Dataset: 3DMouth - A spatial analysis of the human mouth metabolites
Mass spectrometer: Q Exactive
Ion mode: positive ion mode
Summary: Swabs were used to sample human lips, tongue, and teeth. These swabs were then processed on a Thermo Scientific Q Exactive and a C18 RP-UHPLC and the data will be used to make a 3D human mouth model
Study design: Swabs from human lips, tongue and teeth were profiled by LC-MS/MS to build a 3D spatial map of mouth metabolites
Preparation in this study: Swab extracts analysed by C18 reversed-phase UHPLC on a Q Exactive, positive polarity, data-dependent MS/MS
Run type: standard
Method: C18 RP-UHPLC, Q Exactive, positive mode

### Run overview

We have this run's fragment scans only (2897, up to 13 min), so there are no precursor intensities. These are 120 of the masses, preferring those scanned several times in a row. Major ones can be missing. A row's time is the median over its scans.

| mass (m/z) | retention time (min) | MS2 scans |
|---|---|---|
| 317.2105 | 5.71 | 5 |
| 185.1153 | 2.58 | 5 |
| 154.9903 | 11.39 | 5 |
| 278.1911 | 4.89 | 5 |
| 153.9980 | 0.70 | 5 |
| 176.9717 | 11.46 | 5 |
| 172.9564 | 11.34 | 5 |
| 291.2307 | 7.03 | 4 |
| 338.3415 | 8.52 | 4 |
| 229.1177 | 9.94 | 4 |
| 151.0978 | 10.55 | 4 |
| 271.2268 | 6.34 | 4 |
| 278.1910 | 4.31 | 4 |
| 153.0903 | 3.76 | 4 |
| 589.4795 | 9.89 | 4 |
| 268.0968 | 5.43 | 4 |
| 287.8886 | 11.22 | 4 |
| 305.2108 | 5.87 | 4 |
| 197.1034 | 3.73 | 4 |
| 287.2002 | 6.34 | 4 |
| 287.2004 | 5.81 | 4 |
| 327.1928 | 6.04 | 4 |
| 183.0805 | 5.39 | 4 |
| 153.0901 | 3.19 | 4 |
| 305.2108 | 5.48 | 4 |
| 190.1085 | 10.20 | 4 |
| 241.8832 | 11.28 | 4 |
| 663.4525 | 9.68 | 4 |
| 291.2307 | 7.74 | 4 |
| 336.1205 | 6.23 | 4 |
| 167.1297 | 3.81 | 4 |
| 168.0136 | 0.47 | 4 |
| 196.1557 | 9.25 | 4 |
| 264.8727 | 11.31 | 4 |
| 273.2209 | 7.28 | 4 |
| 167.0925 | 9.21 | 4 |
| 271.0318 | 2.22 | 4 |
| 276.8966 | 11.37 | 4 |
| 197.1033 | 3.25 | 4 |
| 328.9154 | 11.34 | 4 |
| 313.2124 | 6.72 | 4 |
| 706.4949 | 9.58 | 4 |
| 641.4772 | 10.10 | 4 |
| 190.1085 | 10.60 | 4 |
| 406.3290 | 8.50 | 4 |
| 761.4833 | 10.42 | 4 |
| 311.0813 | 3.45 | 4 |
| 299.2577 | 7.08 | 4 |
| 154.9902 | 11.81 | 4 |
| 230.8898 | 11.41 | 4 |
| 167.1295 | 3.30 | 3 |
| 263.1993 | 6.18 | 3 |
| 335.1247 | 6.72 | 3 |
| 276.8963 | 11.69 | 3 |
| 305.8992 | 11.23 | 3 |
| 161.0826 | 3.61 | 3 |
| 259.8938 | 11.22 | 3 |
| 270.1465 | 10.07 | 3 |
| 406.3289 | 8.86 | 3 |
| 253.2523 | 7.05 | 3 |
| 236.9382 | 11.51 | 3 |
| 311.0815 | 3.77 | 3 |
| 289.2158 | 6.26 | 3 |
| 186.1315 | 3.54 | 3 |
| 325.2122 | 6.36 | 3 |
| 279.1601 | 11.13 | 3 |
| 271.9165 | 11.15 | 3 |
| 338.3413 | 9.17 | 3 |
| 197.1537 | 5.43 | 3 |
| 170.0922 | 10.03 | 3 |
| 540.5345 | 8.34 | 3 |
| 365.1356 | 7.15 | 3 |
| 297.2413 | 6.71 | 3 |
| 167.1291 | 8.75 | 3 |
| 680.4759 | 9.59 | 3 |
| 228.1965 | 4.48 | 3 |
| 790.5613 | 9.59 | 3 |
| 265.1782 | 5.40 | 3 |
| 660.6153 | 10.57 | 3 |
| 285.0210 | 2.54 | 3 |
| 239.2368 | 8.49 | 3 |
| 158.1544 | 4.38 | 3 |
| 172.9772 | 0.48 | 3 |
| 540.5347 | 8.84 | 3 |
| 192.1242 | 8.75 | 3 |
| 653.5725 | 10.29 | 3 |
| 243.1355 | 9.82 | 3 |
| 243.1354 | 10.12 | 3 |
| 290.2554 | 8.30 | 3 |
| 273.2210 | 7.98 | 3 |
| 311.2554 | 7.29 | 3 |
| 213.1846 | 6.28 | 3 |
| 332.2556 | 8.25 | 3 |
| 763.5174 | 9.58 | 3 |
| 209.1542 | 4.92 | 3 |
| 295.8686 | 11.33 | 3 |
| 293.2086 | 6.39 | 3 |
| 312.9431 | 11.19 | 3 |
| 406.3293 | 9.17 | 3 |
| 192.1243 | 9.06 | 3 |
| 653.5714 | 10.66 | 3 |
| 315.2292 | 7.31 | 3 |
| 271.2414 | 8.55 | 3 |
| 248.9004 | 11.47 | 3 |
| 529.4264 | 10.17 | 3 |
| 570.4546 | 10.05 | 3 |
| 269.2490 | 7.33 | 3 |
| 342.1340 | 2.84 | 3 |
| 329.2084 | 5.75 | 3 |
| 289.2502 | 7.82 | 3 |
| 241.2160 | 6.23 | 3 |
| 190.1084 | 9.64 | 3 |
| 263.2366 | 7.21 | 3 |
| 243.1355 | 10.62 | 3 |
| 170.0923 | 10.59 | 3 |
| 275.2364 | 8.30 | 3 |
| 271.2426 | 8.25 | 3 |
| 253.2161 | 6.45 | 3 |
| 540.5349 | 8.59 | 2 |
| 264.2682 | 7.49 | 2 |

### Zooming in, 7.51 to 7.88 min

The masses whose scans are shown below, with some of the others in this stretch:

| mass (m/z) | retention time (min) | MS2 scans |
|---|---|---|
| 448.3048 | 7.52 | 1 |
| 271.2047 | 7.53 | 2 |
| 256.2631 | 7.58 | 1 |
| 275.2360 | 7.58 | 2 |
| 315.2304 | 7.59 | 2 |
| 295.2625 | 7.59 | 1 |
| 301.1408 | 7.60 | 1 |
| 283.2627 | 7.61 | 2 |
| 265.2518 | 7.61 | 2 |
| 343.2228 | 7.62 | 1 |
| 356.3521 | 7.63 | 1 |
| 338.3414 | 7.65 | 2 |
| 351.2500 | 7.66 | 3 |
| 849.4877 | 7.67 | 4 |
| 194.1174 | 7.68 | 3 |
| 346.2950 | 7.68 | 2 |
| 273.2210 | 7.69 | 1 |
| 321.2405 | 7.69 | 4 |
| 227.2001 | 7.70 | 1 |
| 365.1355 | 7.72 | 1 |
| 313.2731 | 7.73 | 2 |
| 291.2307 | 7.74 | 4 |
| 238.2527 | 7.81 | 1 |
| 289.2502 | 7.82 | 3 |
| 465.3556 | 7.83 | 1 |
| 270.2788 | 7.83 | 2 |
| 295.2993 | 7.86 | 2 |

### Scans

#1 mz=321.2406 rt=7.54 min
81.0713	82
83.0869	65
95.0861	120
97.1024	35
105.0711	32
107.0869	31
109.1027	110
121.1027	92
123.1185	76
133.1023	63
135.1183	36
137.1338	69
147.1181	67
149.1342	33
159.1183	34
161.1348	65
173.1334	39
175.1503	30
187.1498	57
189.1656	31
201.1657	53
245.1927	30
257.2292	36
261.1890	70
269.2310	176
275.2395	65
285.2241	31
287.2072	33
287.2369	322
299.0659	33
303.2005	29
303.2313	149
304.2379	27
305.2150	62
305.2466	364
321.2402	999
Losses from the precursor: H2O to 303.2313. Low-mass fragments fit 95.0861 C7H11+. Formula: undetermined. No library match.

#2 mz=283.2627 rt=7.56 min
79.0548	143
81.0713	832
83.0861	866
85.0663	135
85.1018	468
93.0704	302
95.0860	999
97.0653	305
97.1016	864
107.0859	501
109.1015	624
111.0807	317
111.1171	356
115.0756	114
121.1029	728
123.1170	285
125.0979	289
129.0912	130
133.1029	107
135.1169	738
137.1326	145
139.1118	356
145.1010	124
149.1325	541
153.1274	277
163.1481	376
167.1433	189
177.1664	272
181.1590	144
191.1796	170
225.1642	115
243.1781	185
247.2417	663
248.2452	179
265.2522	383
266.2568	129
Likely formula C18H34O2 ([M+H]+, ion C18H35O2+). Estimated probability 0.87. Class: Fatty Acyls.
Peaks:
m/z 181.1590 C12H21O+
m/z 167.1433 C11H19O+
m/z 153.1274 C10H17O+
m/z 149.1325 C11H17+
m/z 139.1118 C9H15O+
m/z 137.1326 C10H17+
m/z 135.1169 C10H15+
m/z 129.0912 C7H13O2+
m/z 123.1170 C9H15+
m/z 115.0756 C6H11O2+
m/z 111.1171 C8H15+
m/z 111.0807 C7H11O+
m/z 109.1015 C8H13+
m/z 107.0859 C8H11+
m/z 97.1016 C7H13+
m/z 97.0653 C6H9O+
m/z 95.0860 C7H11+
m/z 93.0704 C7H9+
m/z 85.1018 C6H13+
m/z 83.0861 C6H11+
m/z 79.0548 C6H7+

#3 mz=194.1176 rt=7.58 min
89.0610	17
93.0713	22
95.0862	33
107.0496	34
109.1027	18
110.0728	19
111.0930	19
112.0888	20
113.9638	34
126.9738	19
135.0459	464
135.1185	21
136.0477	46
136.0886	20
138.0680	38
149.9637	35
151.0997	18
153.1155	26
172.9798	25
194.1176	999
The ion is C11H16NO2+. A better scan would help confirm this.

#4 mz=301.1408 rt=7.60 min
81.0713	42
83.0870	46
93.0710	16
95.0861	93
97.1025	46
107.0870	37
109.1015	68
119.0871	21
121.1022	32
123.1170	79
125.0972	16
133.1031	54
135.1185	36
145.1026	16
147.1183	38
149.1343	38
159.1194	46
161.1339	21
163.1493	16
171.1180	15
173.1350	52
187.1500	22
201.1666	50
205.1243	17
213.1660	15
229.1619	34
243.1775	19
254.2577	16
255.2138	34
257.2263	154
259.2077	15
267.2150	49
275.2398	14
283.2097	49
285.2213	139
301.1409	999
Best ion formula, uncertain: C16H22NaO4+. Another ion of the same compound would help confirm this.

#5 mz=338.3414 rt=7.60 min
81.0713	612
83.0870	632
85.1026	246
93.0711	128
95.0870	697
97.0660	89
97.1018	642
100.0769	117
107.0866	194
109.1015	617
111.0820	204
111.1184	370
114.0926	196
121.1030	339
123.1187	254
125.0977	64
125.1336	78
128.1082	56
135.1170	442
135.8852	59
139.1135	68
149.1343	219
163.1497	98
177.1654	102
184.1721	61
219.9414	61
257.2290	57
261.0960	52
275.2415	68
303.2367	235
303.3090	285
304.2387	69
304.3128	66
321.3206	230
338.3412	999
The ion is C22H44NO+. A better scan would help confirm this.

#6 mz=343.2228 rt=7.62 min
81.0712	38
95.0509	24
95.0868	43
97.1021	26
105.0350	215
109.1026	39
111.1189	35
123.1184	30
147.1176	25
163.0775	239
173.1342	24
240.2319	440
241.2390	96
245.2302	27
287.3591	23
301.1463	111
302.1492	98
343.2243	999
Best ion formula, uncertain: C20H32NaO3+. A better scan would help confirm this.

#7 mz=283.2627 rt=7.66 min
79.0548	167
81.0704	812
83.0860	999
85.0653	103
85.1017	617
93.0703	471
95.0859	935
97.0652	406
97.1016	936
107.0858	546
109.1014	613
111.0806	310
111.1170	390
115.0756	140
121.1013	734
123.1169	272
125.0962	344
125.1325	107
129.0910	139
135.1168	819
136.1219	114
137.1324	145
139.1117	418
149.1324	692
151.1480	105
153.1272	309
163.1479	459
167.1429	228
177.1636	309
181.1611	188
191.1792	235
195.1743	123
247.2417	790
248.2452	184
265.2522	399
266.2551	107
The ion is C18H35O2+. Estimated probability 1.00.
Peaks:
m/z 195.1743 C13H23O+
m/z 167.1429 C11H19O+
m/z 153.1272 C10H17O+
m/z 151.1480 C11H19+
m/z 149.1324 C11H17+
m/z 139.1117 C9H15O+
m/z 137.1324 C10H17+
m/z 135.1168 C10H15+
m/z 129.0910 C7H13O2+
m/z 125.1325 C9H17+
m/z 125.0962 C8H13O+
m/z 123.1169 C9H15+
m/z 121.1013 C9H13+
m/z 115.0756 C6H11O2+
m/z 111.1170 C8H15+
m/z 111.0806 C7H11O+
m/z 109.1014 C8H13+
m/z 107.0858 C8H11+
m/z 97.1016 C7H13+
m/z 97.0652 C6H9O+
m/z 95.0859 C7H11+
m/z 93.0703 C7H9+
m/z 85.1017 C6H13+
m/z 85.0653 C5H9O+
m/z 83.0860 C6H11+
m/z 81.0704 C6H9+
m/z 79.0548 C6H7+

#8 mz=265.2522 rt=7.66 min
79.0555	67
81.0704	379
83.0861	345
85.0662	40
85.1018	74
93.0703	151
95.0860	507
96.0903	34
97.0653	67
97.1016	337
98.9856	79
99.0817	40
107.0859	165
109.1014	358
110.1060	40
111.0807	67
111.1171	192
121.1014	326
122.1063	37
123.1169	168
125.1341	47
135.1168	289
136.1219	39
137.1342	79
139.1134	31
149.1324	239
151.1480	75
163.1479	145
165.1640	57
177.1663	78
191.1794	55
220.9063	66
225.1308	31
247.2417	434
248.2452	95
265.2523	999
The ion is C18H33O+. Estimated probability 1.00.
Peaks:
m/z 265.2523 C18H33O+ (precursor)
m/z 191.1794 C14H23+
m/z 165.1640 C12H21+
m/z 163.1479 C12H19+
m/z 151.1480 C11H19+
m/z 149.1324 C11H17+
m/z 135.1168 C10H15+
m/z 123.1169 C9H15+
m/z 121.1014 C9H13+
m/z 111.1171 C8H15+
m/z 111.0807 C7H11O+
m/z 109.1014 C8H13+
m/z 107.0859 C8H11+
m/z 99.0817 C6H11O+
m/z 97.1016 C7H13+
m/z 97.0653 C6H9O+
m/z 95.0860 C7H11+
m/z 93.0703 C7H9+
m/z 85.1018 C6H13+
m/z 83.0861 C6H11+
m/z 81.0704 C6H9+

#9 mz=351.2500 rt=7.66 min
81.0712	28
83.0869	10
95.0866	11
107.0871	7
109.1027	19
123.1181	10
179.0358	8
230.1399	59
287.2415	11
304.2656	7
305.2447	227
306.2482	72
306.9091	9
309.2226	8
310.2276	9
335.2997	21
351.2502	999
Best ion formula, uncertain: C19H36NaO4+. A better scan would help confirm this.

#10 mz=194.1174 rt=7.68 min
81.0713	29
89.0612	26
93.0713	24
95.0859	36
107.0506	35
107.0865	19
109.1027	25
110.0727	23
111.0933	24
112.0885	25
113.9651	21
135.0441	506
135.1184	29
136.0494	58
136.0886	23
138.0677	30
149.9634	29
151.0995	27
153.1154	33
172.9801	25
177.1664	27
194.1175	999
The ion is C11H16NO2+. Estimated probability 1.00.
Peaks:
m/z 194.1175 C11H16NO2+ (precursor)
m/z 135.0441 C8H7O2+
m/z 95.0859 C7H11+
Candidates for C11H16NO2 [M]+, with the chance of each:
(4-carboxyphenyl)methyl-trimethylazanium, C[N+](C)(C)Cc1ccc(C(=O)O)cc1: 0.09
C[N+](C)(C)CC(=O)c1ccc(O)cc1 (in silico): 0.05
none of these: 0.86

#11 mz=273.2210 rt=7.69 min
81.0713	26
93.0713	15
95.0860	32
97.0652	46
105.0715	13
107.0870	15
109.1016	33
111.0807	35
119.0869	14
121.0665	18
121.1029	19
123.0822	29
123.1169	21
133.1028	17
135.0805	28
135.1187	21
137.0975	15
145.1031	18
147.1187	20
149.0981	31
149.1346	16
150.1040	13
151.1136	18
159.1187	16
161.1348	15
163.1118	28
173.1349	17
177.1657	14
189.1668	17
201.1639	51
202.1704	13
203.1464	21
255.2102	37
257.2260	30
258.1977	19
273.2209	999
The ion is C19H29O+. A better scan would help confirm this.

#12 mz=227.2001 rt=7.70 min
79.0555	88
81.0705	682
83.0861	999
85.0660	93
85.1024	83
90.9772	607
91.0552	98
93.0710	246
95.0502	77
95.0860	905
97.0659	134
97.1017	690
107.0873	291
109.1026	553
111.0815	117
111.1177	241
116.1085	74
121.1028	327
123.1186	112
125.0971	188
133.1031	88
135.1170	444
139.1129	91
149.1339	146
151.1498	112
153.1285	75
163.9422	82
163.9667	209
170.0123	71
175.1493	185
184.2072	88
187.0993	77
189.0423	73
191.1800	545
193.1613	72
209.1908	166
Likely formula C14H26O2 ([M+H]+, ion C14H27O2+). Estimated probability 0.78.
Peaks:
m/z 209.1908 C14H25O+
m/z 191.1800 C14H23+
m/z 175.1493 C13H19+
m/z 153.1285 C10H17O+
m/z 149.1339 C11H17+
m/z 139.1129 C9H15O+
m/z 125.0971 C8H13O+
m/z 111.1177 C8H15+
m/z 111.0815 C7H11O+
m/z 109.1026 C8H13+
m/z 97.1017 C7H13+
m/z 97.0659 C6H9O+
m/z 95.0860 C7H11+
m/z 95.0502 C6H7O+
m/z 93.0710 C7H9+
m/z 91.0552 C7H7+
m/z 85.1024 C6H13+
m/z 85.0660 C5H9O+
m/z 83.0861 C6H11+
m/z 81.0705 C6H9+
m/z 79.0555 C6H7+

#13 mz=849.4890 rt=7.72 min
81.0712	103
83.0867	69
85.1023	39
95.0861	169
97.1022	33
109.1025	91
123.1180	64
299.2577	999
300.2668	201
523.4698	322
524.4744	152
Low-mass fragments fit 123.1180 C9H15+, 95.0861 C7H11+. Formula: undetermined. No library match.

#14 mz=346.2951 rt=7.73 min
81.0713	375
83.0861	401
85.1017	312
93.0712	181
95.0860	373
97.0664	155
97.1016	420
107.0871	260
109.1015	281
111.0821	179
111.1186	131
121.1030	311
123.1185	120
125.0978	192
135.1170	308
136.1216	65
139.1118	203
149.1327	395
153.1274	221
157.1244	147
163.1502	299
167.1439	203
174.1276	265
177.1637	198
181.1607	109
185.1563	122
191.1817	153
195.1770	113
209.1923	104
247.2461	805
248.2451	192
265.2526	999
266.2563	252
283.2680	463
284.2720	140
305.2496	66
The ion is C19H40NO4+. Estimated probability 0.98.
Peaks:
m/z 265.2526 C18H33O+
m/z 177.1637 C13H21+
m/z 174.1276 C12H16N+
m/z 167.1439 C11H19O+
m/z 153.1274 C10H17O+
m/z 149.1327 C11H17+
m/z 139.1118 C9H15O+
m/z 135.1170 C10H15+
m/z 109.1015 C8H13+
m/z 97.1016 C7H13+
m/z 95.0860 C7H11+
m/z 93.0712 C7H9+
m/z 85.1017 C6H13+
m/z 83.0861 C6H11+

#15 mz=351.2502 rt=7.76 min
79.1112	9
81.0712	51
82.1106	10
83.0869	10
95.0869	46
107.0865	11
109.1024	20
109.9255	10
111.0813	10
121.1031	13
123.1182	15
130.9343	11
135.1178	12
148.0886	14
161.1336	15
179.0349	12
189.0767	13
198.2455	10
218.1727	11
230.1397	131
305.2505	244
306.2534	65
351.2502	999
Best ion formula, uncertain: C19H36NaO4+. A better scan would help confirm this.

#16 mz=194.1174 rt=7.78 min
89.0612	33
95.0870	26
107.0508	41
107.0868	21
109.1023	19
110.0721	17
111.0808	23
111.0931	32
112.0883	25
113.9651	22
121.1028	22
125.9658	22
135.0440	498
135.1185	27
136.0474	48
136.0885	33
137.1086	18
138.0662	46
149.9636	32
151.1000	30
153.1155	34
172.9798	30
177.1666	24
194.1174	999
The ion is C11H16NO2+. Estimated probability 0.97.
Peaks:
m/z 194.1174 C11H16NO2+ (precursor)
m/z 135.0440 C8H7O2+
m/z 111.0808 C7H11O+
m/z 107.0868 C8H11+

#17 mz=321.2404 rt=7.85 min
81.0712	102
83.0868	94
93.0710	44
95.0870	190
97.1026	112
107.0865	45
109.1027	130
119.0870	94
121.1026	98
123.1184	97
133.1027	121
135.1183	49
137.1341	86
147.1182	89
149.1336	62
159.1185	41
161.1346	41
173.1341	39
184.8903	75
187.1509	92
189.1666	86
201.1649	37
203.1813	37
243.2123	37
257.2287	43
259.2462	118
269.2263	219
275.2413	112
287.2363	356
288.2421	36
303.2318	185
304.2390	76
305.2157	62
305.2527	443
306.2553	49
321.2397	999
Best ion formula, uncertain: C18H34NaO3+. A better scan would help confirm this.

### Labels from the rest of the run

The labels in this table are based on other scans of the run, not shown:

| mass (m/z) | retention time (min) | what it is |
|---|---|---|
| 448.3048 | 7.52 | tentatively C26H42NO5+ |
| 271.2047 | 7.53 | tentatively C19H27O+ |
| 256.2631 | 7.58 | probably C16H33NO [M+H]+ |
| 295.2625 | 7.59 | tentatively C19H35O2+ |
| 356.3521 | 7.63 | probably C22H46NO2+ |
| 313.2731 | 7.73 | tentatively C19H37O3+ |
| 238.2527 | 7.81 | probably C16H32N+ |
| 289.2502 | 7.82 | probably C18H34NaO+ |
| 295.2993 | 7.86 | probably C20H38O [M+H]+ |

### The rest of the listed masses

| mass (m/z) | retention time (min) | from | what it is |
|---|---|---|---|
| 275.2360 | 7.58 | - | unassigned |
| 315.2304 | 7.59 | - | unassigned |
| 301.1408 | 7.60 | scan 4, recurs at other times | tentatively C16H22NaO4+ (perhaps background, or a peak's tail) |
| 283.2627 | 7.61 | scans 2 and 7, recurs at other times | probably C18H34O2 [M+H]+ (perhaps background, or a peak's tail) |
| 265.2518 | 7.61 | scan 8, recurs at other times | C18H33O+ (perhaps background, or a peak's tail) |
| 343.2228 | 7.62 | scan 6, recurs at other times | tentatively C20H32NaO3+ (perhaps background, or a peak's tail) |
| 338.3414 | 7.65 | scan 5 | probably C22H44NO+ |
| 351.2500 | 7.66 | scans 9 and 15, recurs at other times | tentatively C19H36NaO4+ (perhaps background, or a peak's tail) |
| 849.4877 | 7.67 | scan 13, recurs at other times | unassigned (perhaps background, or a peak's tail) |
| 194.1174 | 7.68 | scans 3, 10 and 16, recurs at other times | probably C11H16NO2+ (perhaps background, or a peak's tail) |
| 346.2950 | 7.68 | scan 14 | C19H40NO4+ |
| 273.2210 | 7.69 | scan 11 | probably C19H29O+ |
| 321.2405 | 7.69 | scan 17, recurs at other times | tentatively C18H34NaO3+ (perhaps background, or a peak's tail) |
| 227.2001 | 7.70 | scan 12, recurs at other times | probably C14H26O2 [M+H]+ (perhaps background, or a peak's tail) |
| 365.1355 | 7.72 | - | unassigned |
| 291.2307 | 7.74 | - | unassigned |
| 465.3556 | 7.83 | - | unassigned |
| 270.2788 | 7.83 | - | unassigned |